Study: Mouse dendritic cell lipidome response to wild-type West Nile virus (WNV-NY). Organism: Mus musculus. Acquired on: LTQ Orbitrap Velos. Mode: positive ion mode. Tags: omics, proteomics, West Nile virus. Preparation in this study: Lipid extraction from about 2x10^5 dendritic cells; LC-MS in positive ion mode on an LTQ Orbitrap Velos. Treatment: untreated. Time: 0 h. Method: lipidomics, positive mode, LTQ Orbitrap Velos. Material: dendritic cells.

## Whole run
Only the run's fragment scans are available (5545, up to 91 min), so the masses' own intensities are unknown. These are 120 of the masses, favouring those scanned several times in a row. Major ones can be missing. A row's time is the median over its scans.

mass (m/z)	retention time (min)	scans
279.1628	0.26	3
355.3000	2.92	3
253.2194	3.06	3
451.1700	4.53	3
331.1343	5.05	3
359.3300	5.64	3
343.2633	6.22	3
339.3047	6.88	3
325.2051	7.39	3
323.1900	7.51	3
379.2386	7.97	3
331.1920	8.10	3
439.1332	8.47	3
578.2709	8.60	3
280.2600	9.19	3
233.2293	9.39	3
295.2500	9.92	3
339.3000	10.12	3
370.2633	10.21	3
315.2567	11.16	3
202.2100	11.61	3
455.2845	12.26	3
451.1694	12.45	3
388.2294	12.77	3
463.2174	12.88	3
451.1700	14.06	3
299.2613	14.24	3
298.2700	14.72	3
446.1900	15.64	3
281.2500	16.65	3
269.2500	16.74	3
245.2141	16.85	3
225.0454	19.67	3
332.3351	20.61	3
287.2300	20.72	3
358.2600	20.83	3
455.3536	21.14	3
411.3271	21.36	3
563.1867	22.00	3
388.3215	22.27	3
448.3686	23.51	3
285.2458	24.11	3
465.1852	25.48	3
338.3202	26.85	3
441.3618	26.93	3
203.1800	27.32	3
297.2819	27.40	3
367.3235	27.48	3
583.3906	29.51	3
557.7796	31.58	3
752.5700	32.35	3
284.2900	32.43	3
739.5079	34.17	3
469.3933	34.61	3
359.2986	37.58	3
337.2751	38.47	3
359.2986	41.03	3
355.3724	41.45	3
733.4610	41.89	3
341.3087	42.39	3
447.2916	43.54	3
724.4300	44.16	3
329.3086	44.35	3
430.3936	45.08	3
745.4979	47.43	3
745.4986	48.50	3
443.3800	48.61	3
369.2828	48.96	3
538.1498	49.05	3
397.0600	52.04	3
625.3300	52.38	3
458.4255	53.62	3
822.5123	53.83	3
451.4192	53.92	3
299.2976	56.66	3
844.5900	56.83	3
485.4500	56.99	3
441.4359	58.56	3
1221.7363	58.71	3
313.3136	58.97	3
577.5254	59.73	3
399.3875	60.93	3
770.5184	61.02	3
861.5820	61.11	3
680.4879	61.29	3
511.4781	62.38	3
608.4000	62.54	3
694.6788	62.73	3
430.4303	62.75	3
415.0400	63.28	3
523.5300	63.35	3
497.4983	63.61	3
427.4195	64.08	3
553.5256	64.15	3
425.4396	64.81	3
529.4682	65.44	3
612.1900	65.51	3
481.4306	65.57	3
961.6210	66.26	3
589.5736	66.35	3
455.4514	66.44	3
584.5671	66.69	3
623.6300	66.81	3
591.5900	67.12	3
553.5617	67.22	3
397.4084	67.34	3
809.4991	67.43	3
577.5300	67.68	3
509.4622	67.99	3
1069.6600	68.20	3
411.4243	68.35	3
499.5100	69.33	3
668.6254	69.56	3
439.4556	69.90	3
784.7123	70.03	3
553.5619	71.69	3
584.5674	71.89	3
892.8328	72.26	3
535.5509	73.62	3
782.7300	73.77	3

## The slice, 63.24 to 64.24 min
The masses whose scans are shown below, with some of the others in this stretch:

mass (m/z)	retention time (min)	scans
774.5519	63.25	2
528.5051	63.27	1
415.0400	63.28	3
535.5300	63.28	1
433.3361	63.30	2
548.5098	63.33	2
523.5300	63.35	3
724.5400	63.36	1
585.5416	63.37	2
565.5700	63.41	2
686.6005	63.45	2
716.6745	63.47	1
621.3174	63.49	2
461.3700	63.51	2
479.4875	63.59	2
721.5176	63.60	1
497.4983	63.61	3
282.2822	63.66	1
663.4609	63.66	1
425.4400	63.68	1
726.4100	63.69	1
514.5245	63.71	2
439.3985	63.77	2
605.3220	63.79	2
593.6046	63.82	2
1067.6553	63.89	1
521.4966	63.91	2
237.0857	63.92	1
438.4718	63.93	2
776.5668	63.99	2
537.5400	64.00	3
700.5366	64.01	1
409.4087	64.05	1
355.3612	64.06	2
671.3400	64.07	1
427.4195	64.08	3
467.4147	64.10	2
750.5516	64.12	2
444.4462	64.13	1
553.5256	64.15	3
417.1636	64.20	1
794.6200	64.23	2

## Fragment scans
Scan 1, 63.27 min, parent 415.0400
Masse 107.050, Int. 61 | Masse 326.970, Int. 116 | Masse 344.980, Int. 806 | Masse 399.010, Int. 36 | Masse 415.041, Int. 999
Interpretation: Reads as inorganic or metal-containing ion.

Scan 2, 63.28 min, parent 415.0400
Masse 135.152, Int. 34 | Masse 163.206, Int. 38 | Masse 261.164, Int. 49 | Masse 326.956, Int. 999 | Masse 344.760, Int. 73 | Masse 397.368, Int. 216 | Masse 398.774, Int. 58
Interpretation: Reads as inorganic or metal-containing ion. A better scan would help confirm this.

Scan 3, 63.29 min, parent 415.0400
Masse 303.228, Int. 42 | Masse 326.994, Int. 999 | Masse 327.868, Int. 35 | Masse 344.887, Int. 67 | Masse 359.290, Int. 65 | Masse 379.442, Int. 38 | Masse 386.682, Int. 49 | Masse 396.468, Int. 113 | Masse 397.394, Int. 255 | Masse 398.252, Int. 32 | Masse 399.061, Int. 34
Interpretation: Reads as inorganic or metal-containing ion. A better scan would help confirm this.

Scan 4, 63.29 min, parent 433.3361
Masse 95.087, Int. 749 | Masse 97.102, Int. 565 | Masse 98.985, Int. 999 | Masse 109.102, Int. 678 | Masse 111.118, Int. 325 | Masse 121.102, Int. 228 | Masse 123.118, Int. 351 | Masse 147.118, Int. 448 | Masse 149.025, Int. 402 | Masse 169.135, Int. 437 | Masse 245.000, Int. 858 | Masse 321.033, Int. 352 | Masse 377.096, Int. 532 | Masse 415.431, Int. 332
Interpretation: Ion formula probably C27H45O4+.
Fragment ions: 95.087 = C7H11+ | 97.102 = C7H13+ | 109.102 = C8H13+ | 111.118 = C8H15+ | 121.102 = C9H13+ | 123.118 = C9H15+ | 147.118 = C11H15+ | 149.025 = C8H5O3+

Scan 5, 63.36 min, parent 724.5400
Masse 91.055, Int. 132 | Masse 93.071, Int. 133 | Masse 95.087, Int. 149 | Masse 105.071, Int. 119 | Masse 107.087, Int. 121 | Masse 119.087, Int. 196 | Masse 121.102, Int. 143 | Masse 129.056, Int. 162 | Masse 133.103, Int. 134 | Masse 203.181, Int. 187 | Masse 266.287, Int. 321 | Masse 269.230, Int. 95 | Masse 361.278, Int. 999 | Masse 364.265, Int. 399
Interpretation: The ion is C41H75NO7P+.
Fragment ions: 91.055 = C7H7+ | 93.071 = C7H9+ | 95.087 = C7H11+ | 105.071 = C8H9+ | 107.087 = C8H11+ | 119.087 = C9H11+ | 121.102 = C9H13+ | 129.056 = C6H9O3+ | 133.103 = C10H13+ | 203.181 = C15H23+ | 266.287 = C18H36N+ | 269.230 = C20H29+ | 361.278 = C23H37O3+

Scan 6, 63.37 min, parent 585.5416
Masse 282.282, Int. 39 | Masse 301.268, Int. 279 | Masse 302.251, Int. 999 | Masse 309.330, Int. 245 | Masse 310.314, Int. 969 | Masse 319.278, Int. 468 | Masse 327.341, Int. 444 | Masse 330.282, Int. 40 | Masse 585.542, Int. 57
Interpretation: C38H69N2O2+; most likely C38H68N2O2 as [M+H]+. No structure assigned.
Fragment ions: 301.268 = C20H33N2+ | 302.251 = C20H32NO+ | 309.330 = C20H41N2+ | 310.314 = C20H40NO+ | 319.278 = C20H35N2O+ | 327.341 = C20H43N2O+ | 330.282 = C22H36NO+ | 585.542 = C38H69N2O2+ precursor

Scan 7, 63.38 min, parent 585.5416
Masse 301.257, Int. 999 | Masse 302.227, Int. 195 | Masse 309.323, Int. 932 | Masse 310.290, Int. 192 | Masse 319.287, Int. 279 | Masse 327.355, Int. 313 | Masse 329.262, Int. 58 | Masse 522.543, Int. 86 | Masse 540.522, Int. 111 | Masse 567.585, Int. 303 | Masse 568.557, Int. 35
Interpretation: C38H69N2O2+; most likely C38H68N2O2 as [M+H]+. No structure assigned. A better scan would help confirm this.
Fragment ions: 301.257 = C21H33O+ | 329.262 = C21H33N2O+ | 540.522 = C37H66NO+ loss of CH3NO

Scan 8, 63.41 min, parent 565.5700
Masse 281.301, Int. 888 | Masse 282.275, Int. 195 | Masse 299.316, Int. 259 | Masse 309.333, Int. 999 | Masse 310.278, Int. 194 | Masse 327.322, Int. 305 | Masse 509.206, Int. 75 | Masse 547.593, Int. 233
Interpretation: Tentatively N-[2-(hexadecanoylamino)ethyl]octadecanamide, CCCCCCCCCCCCCCCCCC(=O)NCCNC(=O)CCCCCCCCCCCCCCC or a related isomer (C36H72N2O2, [M+H]+). A better scan would help confirm this.
Fragment ions: 281.301 = C18H37N2+ | 309.333 = C20H41N2+ | 310.278 = C19H36NO2+

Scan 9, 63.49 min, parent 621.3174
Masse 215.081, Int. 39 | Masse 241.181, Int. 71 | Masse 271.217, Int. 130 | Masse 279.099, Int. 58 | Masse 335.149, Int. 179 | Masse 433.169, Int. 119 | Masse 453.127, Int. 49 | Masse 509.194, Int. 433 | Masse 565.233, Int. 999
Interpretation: The ion is C33H51O7P2+. A better scan would help confirm this.

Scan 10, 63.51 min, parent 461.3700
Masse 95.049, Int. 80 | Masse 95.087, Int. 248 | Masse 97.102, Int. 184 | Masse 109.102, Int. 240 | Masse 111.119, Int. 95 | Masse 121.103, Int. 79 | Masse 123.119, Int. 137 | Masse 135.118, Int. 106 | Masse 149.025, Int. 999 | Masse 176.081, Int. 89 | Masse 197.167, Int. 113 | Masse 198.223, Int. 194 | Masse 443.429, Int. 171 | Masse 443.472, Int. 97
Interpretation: Ion formula probably C29H49O4+. A better scan would help confirm this.
Fragment ions: 95.049 = C6H7O+ | 95.087 = C7H11+ | 97.102 = C7H13+ | 109.102 = C8H13+ | 111.119 = C8H15+ | 121.103 = C9H13+ | 123.119 = C9H15+ | 135.118 = C10H15+ | 149.025 = C8H5O3+

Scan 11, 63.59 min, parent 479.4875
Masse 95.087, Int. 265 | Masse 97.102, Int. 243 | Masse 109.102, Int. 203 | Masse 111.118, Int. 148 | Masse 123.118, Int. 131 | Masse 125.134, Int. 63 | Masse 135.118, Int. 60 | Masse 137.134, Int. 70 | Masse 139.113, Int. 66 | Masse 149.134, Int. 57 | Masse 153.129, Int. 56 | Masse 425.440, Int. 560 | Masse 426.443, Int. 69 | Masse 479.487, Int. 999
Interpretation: Ion formula probably C32H63O2+.
Fragment ions: 95.087 = C7H11+ | 97.102 = C7H13+ | 109.102 = C8H13+ | 111.118 = C8H15+ | 123.118 = C9H15+ | 125.134 = C9H17+ | 135.118 = C10H15+ | 137.134 = C10H17+ | 139.113 = C9H15O+ | 149.134 = C11H17+ | 153.129 = C10H17O+ | 425.440 = C28H57O2+ loss of C4H6 | 479.487 = C32H63O2+ precursor

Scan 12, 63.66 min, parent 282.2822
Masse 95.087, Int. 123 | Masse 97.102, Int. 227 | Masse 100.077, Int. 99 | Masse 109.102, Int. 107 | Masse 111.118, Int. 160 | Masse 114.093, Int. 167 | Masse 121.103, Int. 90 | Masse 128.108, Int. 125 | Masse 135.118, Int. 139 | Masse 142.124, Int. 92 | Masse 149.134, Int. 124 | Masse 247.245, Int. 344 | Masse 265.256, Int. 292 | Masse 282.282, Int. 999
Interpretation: Probably FA 18:1 amide, C18H35NO, as [M+H]+.
Fragment ions: 95.087 = C7H11+ | 97.102 = C7H13+ | 100.077 = C5H10NO+ | 109.102 = C8H13+ | 111.118 = C8H15+ | 114.093 = C6H12NO+ | 121.103 = C9H13+ | 128.108 = C7H14NO+ | 135.118 = C10H15+ | 142.124 = C8H16NO+ | 149.134 = C11H17+ | 247.245 = C18H31+ loss of H2O + NH3 | 265.256 = C18H33O+ loss of NH3 | 282.282 = C18H36NO+ precursor

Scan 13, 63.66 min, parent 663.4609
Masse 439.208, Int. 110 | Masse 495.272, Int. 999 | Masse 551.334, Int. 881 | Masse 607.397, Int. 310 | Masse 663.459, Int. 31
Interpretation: [M+H]+ of C42H63O4P, probably Tris(2,4-di-tert-butylphenyl)phosphate, CC(C)(C)c1ccc(OP(=O)(Oc2ccc(C(C)(C)C)cc2C(C)(C)C)Oc2ccc(C(C)(C)C)cc2C(C)(C)C)c(C(C)(C)C)c1.
Structure candidates for C42H63O4P [M+H]+, most likely first: Tris(2,4-di-tert-butylphenyl)phosphate, CC(C)(C)c1ccc(OP(=O)(Oc2ccc(C(C)(C)C)cc2C(C)(C)C)Oc2ccc(C(C)(C)C)cc2C(C)(C)C)c(C(C)(C)C)c1 0.80 | tris(3,5-ditert-butylphenyl) phosphate, CC(C)(C)c1cc(OP(=O)(Oc2cc(C(C)(C)C)cc(C(C)(C)C)c2)Oc2cc(C(C)(C)C)cc(C(C)(C)C)c2)cc(C(C)(C)C)c1 0.04 | not listed 0.16
Fragment ions: 439.208 = C26H32O4P+ | 495.272 = C30H40O4P+ | 551.334 = C34H48O4P+ | 607.397 = C38H56O4P+ loss of C4H8 | 663.459 = C42H64O4P+ precursor

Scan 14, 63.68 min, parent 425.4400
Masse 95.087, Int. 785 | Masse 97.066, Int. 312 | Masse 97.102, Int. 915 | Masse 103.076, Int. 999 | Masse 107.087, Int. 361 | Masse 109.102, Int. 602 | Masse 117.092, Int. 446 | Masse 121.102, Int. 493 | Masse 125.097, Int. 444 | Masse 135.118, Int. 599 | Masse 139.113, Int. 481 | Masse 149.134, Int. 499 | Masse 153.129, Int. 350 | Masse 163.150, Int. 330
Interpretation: C28H57O2+; most likely C28H56O2 as [M+H]+. No structure assigned. A better scan would help confirm this.
Structure candidates for C28H56O2 [M+H]+, most likely first: methyl heptacosanoate, CCCCCCCCCCCCCCCCCCCCCCCCCCC(=O)OC 0.22 | ethyl hexacosanoate, CCCCCCCCCCCCCCCCCCCCCCCCCC(=O)OCC 0.03 | octacosanoate, CCCCCCCCCCCCCCCCCCCCCCCCCCCC(=O)O 0.03 | not listed 0.72
Fragment ions: 95.087 = C7H11+ | 97.066 = C6H9O+ | 97.102 = C7H13+ | 103.076 = C5H11O2+ | 107.087 = C8H11+ | 109.102 = C8H13+ | 117.092 = C6H13O2+ | 121.102 = C9H13+ | 125.097 = C8H13O+ | 135.118 = C10H15+ | 139.113 = C9H15O+ | 149.134 = C11H17+ | 153.129 = C10H17O+ | 163.150 = C12H19+

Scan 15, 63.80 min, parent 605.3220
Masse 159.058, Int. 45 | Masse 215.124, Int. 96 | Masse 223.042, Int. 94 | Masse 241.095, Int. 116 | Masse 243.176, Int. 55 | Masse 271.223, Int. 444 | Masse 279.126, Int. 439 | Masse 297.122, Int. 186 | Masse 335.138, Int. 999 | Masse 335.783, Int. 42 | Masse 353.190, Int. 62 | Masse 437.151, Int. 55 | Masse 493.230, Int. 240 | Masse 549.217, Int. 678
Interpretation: [M+H]+ of C33H50O6P2, probably Bis (2,4-di-tert-butylphenyl) pentaerythritol diphosphite, CC(C)(C)c1ccc(OP2OCC3(CO2)COP(Oc2ccc(C(C)(C)C)cc2C(C)(C)C)OC3)c(C(C)(C)C)c1. A better scan would help confirm this.
Structure candidates for C33H50O6P2 [M+H]+, most likely first: Bis (2,4-di-tert-butylphenyl) pentaerythritol diphosphite, CC(C)(C)c1ccc(OP2OCC3(CO2)COP(Oc2ccc(C(C)(C)C)cc2C(C)(C)C)OC3)c(C(C)(C)C)c1 0.73 | not listed 0.27
Fragment ions: 243.176 = C17H23O+ | 493.230 = C26H39O5P2+

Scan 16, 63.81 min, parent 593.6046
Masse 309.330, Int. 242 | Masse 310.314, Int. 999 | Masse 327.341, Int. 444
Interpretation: Tentatively CCCCCCCCCCCCCCCCCC(=O)NCCNC(=O)CCCCCCCCCCCCCCCCC or a related isomer (C38H76N2O2, [M+H]+). A better scan would help confirm this.
Fragment ions: 309.330 = C20H41N2+ | 310.314 = C20H40NO+ | 327.341 = C20H43N2O+

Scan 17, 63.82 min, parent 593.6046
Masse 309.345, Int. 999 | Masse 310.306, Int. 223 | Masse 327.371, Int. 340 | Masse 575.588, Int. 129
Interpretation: Tentatively CCCCCCCCCCCCCCCCCC(=O)NCCNC(=O)CCCCCCCCCCCCCCCCC or a related isomer (C38H76N2O2, [M+H]+). A better scan would help confirm this.
Fragment ions: 575.588 = C38H75N2O+ loss of H2O

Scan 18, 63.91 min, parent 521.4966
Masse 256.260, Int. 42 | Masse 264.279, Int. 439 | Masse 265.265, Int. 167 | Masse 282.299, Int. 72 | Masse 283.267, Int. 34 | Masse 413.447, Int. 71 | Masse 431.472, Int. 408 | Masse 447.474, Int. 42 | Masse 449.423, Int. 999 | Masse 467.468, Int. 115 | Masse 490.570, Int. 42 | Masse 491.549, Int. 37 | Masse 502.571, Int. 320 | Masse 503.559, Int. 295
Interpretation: Ion formula probably C34H65O3+. Another ion of the same compound would help confirm this. Some main peaks are unassigned, so the spectrum may be mixed.

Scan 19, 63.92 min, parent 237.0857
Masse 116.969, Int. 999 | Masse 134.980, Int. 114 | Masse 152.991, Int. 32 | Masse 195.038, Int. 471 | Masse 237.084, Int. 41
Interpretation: Reads as calcium adduct ion (CaC8H21O3S+). A better scan would help confirm this.

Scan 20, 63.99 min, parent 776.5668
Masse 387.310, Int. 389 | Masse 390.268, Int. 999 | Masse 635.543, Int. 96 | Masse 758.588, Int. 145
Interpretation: C45H79NO7P+; most likely C45H78NO7P as [M+H]+. No structure assigned. A better scan would help confirm this.
Fragment ions: 390.268 = C23H36NO4+

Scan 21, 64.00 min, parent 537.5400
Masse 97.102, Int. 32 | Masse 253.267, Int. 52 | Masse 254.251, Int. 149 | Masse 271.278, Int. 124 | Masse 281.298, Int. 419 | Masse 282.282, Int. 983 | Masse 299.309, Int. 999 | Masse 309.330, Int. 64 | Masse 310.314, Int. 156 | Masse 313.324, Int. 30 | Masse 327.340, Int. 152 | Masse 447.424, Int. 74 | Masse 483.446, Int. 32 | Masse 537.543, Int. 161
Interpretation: C34H69N2O2+; most likely C34H68N2O2 as [M+H]+. No structure assigned. Class: Fatty Acyls.
Fragment ions: 253.267 = C16H33N2+ | 254.251 = C16H32NO+ | 271.278 = C16H35N2O+ | 281.298 = C18H37N2+ | 282.282 = C18H36NO+ | 299.309 = C18H39N2O+ | 309.330 = C20H41N2+ | 310.314 = C20H40NO+ | 327.340 = C20H43N2O+ | 537.543 = C34H69N2O2+ precursor

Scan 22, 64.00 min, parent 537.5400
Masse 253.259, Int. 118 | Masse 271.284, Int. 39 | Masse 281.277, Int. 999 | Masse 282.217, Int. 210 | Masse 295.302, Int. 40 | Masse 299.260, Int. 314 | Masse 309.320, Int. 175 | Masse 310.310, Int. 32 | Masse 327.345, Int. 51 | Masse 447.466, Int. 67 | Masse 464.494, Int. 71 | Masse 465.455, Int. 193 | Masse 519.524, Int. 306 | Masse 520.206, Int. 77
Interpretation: Tentatively N-[2-(hexadecanoylamino)ethyl]hexadecanamide, CCCCCCCCCCCCCCCC(=O)NCCNC(=O)CCCCCCCCCCCCCCC or a related isomer (C34H68N2O2, [M+H]+). A better scan would help confirm this.
Fragment ions: 309.320 = C21H41O+

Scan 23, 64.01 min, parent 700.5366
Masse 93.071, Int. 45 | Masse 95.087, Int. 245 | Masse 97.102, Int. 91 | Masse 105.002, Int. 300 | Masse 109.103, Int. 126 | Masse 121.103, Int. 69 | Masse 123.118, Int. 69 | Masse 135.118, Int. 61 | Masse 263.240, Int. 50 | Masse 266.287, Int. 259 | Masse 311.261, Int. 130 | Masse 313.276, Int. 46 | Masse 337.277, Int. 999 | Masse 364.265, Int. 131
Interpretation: The ion is C39H75NO7P+.
Fragment ions: 93.071 = C7H9+ | 95.087 = C7H11+ | 97.102 = C7H13+ | 109.103 = C8H13+ | 121.103 = C9H13+ | 123.118 = C9H15+ | 135.118 = C10H15+ | 263.240 = C18H31O+ | 266.287 = C18H36N+ | 311.261 = C19H35O3+ | 313.276 = C19H37O3+ | 337.277 = C21H37O3+

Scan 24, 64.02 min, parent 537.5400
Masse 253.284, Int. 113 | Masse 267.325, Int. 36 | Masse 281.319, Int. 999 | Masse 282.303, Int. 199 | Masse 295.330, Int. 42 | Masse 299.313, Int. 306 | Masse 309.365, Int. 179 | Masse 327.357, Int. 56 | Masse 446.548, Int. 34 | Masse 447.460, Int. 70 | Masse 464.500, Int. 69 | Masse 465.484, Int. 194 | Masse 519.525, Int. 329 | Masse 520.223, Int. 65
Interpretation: The ion is C34H69N2O2+. A better scan would help confirm this.

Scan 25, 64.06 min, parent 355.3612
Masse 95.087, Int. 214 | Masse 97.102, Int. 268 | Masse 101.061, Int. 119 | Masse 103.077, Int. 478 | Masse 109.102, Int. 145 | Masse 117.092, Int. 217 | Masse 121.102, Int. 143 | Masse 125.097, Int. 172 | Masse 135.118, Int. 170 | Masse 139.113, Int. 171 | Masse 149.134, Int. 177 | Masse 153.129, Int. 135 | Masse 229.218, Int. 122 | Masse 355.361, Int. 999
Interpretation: Tentatively Methyl behenate, CCCCCCCCCCCCCCCCCCCCCC(=O)OC or a related isomer (C23H46O2, [M+H]+).
Structure candidates for C23H46O2 [M+H]+, most likely first: Methyl behenate, CCCCCCCCCCCCCCCCCCCCCC(=O)OC 0.41 | not listed 0.59
Fragment ions: 95.087 = C7H11+ | 97.102 = C7H13+ | 101.061 = C5H9O2+ | 103.077 = C5H11O2+ | 109.102 = C8H13+ | 117.092 = C6H13O2+ | 121.102 = C9H13+ | 125.097 = C8H13O+ | 135.118 = C10H15+ | 139.113 = C9H15O+ | 149.134 = C11H17+ | 153.129 = C10H17O+ | 229.218 = C14H29O2+ | 355.361 = C23H47O2+ precursor

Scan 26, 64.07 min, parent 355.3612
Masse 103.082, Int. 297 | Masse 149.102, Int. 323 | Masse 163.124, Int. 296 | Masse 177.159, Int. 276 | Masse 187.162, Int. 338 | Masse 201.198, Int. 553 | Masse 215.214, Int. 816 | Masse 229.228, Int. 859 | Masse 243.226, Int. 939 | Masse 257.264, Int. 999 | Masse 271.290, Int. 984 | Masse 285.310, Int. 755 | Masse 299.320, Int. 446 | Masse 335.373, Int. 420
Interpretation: The ion is C23H47O2+. A better scan would help confirm this. Some main peaks are unassigned, so the spectrum may be mixed.

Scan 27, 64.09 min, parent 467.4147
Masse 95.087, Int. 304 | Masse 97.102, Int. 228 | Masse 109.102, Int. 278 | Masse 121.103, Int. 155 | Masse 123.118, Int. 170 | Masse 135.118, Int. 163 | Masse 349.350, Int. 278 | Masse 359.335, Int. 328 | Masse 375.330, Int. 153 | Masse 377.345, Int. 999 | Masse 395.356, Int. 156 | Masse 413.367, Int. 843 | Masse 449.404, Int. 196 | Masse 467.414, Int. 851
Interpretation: Ion formula probably C29H55O4+.
Fragment ions: 95.087 = C7H11+ | 97.102 = C7H13+ | 109.102 = C8H13+ | 121.103 = C9H13+ | 123.118 = C9H15+ | 135.118 = C10H15+ | 349.350 = C24H45O+ | 377.345 = C25H45O2+ loss of C4H10O2 | 395.356 = C25H47O3+ loss of C4H8O | 413.367 = C25H49O4+ loss of C4H6 | 449.404 = C29H53O3+ loss of H2O | 467.414 = C29H55O4+ precursor

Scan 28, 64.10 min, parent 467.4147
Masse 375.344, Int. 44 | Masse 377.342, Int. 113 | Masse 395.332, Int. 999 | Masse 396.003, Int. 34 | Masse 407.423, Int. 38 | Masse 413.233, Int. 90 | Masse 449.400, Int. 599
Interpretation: Ion formula probably C29H55O4+. A better scan would help confirm this. Some main peaks are unassigned, so the spectrum may be mixed.

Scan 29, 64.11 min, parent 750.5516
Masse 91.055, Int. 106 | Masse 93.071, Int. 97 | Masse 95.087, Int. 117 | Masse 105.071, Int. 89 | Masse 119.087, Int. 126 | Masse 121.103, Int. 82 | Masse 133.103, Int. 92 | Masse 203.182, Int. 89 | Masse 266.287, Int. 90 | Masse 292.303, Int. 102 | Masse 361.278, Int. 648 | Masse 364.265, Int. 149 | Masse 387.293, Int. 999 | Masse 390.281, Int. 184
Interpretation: The ion is C43H77NO7P+.
Fragment ions: 91.055 = C7H7+ | 93.071 = C7H9+ | 95.087 = C7H11+ | 105.071 = C8H9+ | 119.087 = C9H11+ | 121.103 = C9H13+ | 133.103 = C10H13+ | 203.182 = C15H23+ | 266.287 = C18H36N+ | 292.303 = C20H38N+ | 361.278 = C23H37O3+ | 387.293 = C25H39O3+

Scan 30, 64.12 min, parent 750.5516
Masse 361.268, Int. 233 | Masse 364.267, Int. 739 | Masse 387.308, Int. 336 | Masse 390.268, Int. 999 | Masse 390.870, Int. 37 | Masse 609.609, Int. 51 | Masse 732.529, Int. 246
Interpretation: The ion is C43H77NO7P+. A better scan would help confirm this.
Fragment ions: 390.268 = C23H36NO4+

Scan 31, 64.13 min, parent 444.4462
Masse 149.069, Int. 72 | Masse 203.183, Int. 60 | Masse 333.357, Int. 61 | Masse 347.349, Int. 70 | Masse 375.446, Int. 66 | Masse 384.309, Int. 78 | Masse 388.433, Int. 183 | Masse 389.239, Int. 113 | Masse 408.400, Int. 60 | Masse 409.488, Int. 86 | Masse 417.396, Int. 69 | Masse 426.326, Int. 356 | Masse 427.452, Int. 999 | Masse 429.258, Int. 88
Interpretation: Ion formula probably C27H58NO3+. A better scan would help confirm this. Some main peaks are unassigned, so the spectrum may be mixed.

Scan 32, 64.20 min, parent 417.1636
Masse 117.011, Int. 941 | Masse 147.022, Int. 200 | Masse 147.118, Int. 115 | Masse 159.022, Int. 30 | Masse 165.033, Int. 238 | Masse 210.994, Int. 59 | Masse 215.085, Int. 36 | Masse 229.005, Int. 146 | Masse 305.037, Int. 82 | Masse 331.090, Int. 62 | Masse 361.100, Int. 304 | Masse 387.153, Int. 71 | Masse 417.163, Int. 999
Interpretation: Tentatively CC(C)(C)c1ccc(OP2OCC3(COP(O)OC3)CO2)c(C(C)(C)C)c1 or a related isomer (C19H30O6P2, [M+H]+).
Structure candidates for C19H30O6P2 [M+H]+, most likely first: CC(C)(C)c1ccc(OP2OCC3(COP(O)OC3)CO2)c(C(C)(C)C)c1 0.35 | CC(C)(C)c1cccc(C(C)(C)C)c1OP1OCC2(COP(O)OC2)CO1 (in silico) 0.03 | not listed 0.62
Fragment ions: 147.022 = C5H8O3P+ | 147.118 = C11H15+ | 210.994 = C5H9O5P2+ | 305.037 = C11H15O6P2+ | 331.090 = C14H21O5P2+ loss of C5H10O | 361.100 = C15H23O6P2+ loss of C4H8 | 387.153 = C18H29O5P2+ loss of CH2O | 417.163 = C19H31O6P2+ precursor

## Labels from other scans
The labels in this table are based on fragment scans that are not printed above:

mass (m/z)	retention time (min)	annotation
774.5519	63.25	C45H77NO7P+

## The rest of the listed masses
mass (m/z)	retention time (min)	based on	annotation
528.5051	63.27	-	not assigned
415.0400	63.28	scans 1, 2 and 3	probably an inorganic or metal-containing ion
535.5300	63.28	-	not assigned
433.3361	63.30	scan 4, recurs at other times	tentatively C27H45O4+ (perhaps background, or a peak's tail)
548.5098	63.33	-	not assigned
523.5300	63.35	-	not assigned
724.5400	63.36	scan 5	C41H75NO7P+
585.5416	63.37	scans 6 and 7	probably C38H68N2O2 [M+H]+
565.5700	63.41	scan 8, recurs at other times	tentatively N-[2-(hexadecanoylamino)ethyl]octadecanamide or an isomer, C36H72N2O2 [M+H]+, usually a lab contaminant (perhaps background, or a peak's tail)
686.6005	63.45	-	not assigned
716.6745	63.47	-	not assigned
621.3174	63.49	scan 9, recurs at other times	probably C33H51O7P2+ (perhaps background, or a peak's tail)
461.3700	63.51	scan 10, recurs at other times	tentatively C29H49O4+ (perhaps background, or a peak's tail)
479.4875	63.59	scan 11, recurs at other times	tentatively C32H63O2+ (perhaps background, or a peak's tail)
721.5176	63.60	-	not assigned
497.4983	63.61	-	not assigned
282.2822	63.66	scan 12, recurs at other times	likely FA 18:1 amide, C18H35NO [M+H]+, usually a lab contaminant (perhaps background, or a peak's tail)
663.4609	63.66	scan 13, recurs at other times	likely Tris(2,4-di-tert-butylphenyl)phosphate, C42H63O4P [M+H]+, usually a lab contaminant (perhaps background, or a peak's tail)
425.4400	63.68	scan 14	probably C28H56O2 [M+H]+
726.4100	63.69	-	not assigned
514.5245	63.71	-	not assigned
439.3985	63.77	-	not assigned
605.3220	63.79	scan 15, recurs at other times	likely Bis (2,4-di-tert-butylphenyl) pentaerythritol diphosphite, C33H50O6P2 [M+H]+, usually a lab contaminant (perhaps background, or a peak's tail)
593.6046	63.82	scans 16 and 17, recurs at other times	tentatively CCCCCCCCCCCCCCCCCC(=O)NCCNC(=O)CCCCCCCCCCCCCCCCC or an isomer, C38H76N2O2 [M+H]+, usually a lab contaminant (perhaps background, or a peak's tail)
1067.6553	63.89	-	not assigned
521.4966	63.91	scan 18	tentatively C34H65O3+ (the spectrum may be mixed)
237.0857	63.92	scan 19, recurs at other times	probably a calcium adduct ion (perhaps background, or a peak's tail)
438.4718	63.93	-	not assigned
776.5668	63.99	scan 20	probably C45H78NO7P [M+H]+
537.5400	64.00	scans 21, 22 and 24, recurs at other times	tentatively N-[2-(hexadecanoylamino)ethyl]hexadecanamide or an isomer, C34H68N2O2 [M+H]+, usually a lab contaminant (perhaps background, or a peak's tail)
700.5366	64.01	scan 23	C39H75NO7P+
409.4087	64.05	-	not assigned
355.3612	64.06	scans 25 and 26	tentatively Methyl behenate or an isomer, C23H46O2 [M+H]+
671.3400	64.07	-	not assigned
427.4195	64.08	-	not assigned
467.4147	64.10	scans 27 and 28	tentatively C29H55O4+
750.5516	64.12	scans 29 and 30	C43H77NO7P+
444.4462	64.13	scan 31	tentatively C27H58NO3+ (the spectrum may be mixed)
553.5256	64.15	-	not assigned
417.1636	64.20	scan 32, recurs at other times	tentatively CC(C)(C)c1ccc(OP2OCC3(COP(O)OC3)CO2)c(C(C)(C)C)c1 or an isomer, C19H30O6P2 [M+H]+, usually a lab contaminant (perhaps background, or a peak's tail)
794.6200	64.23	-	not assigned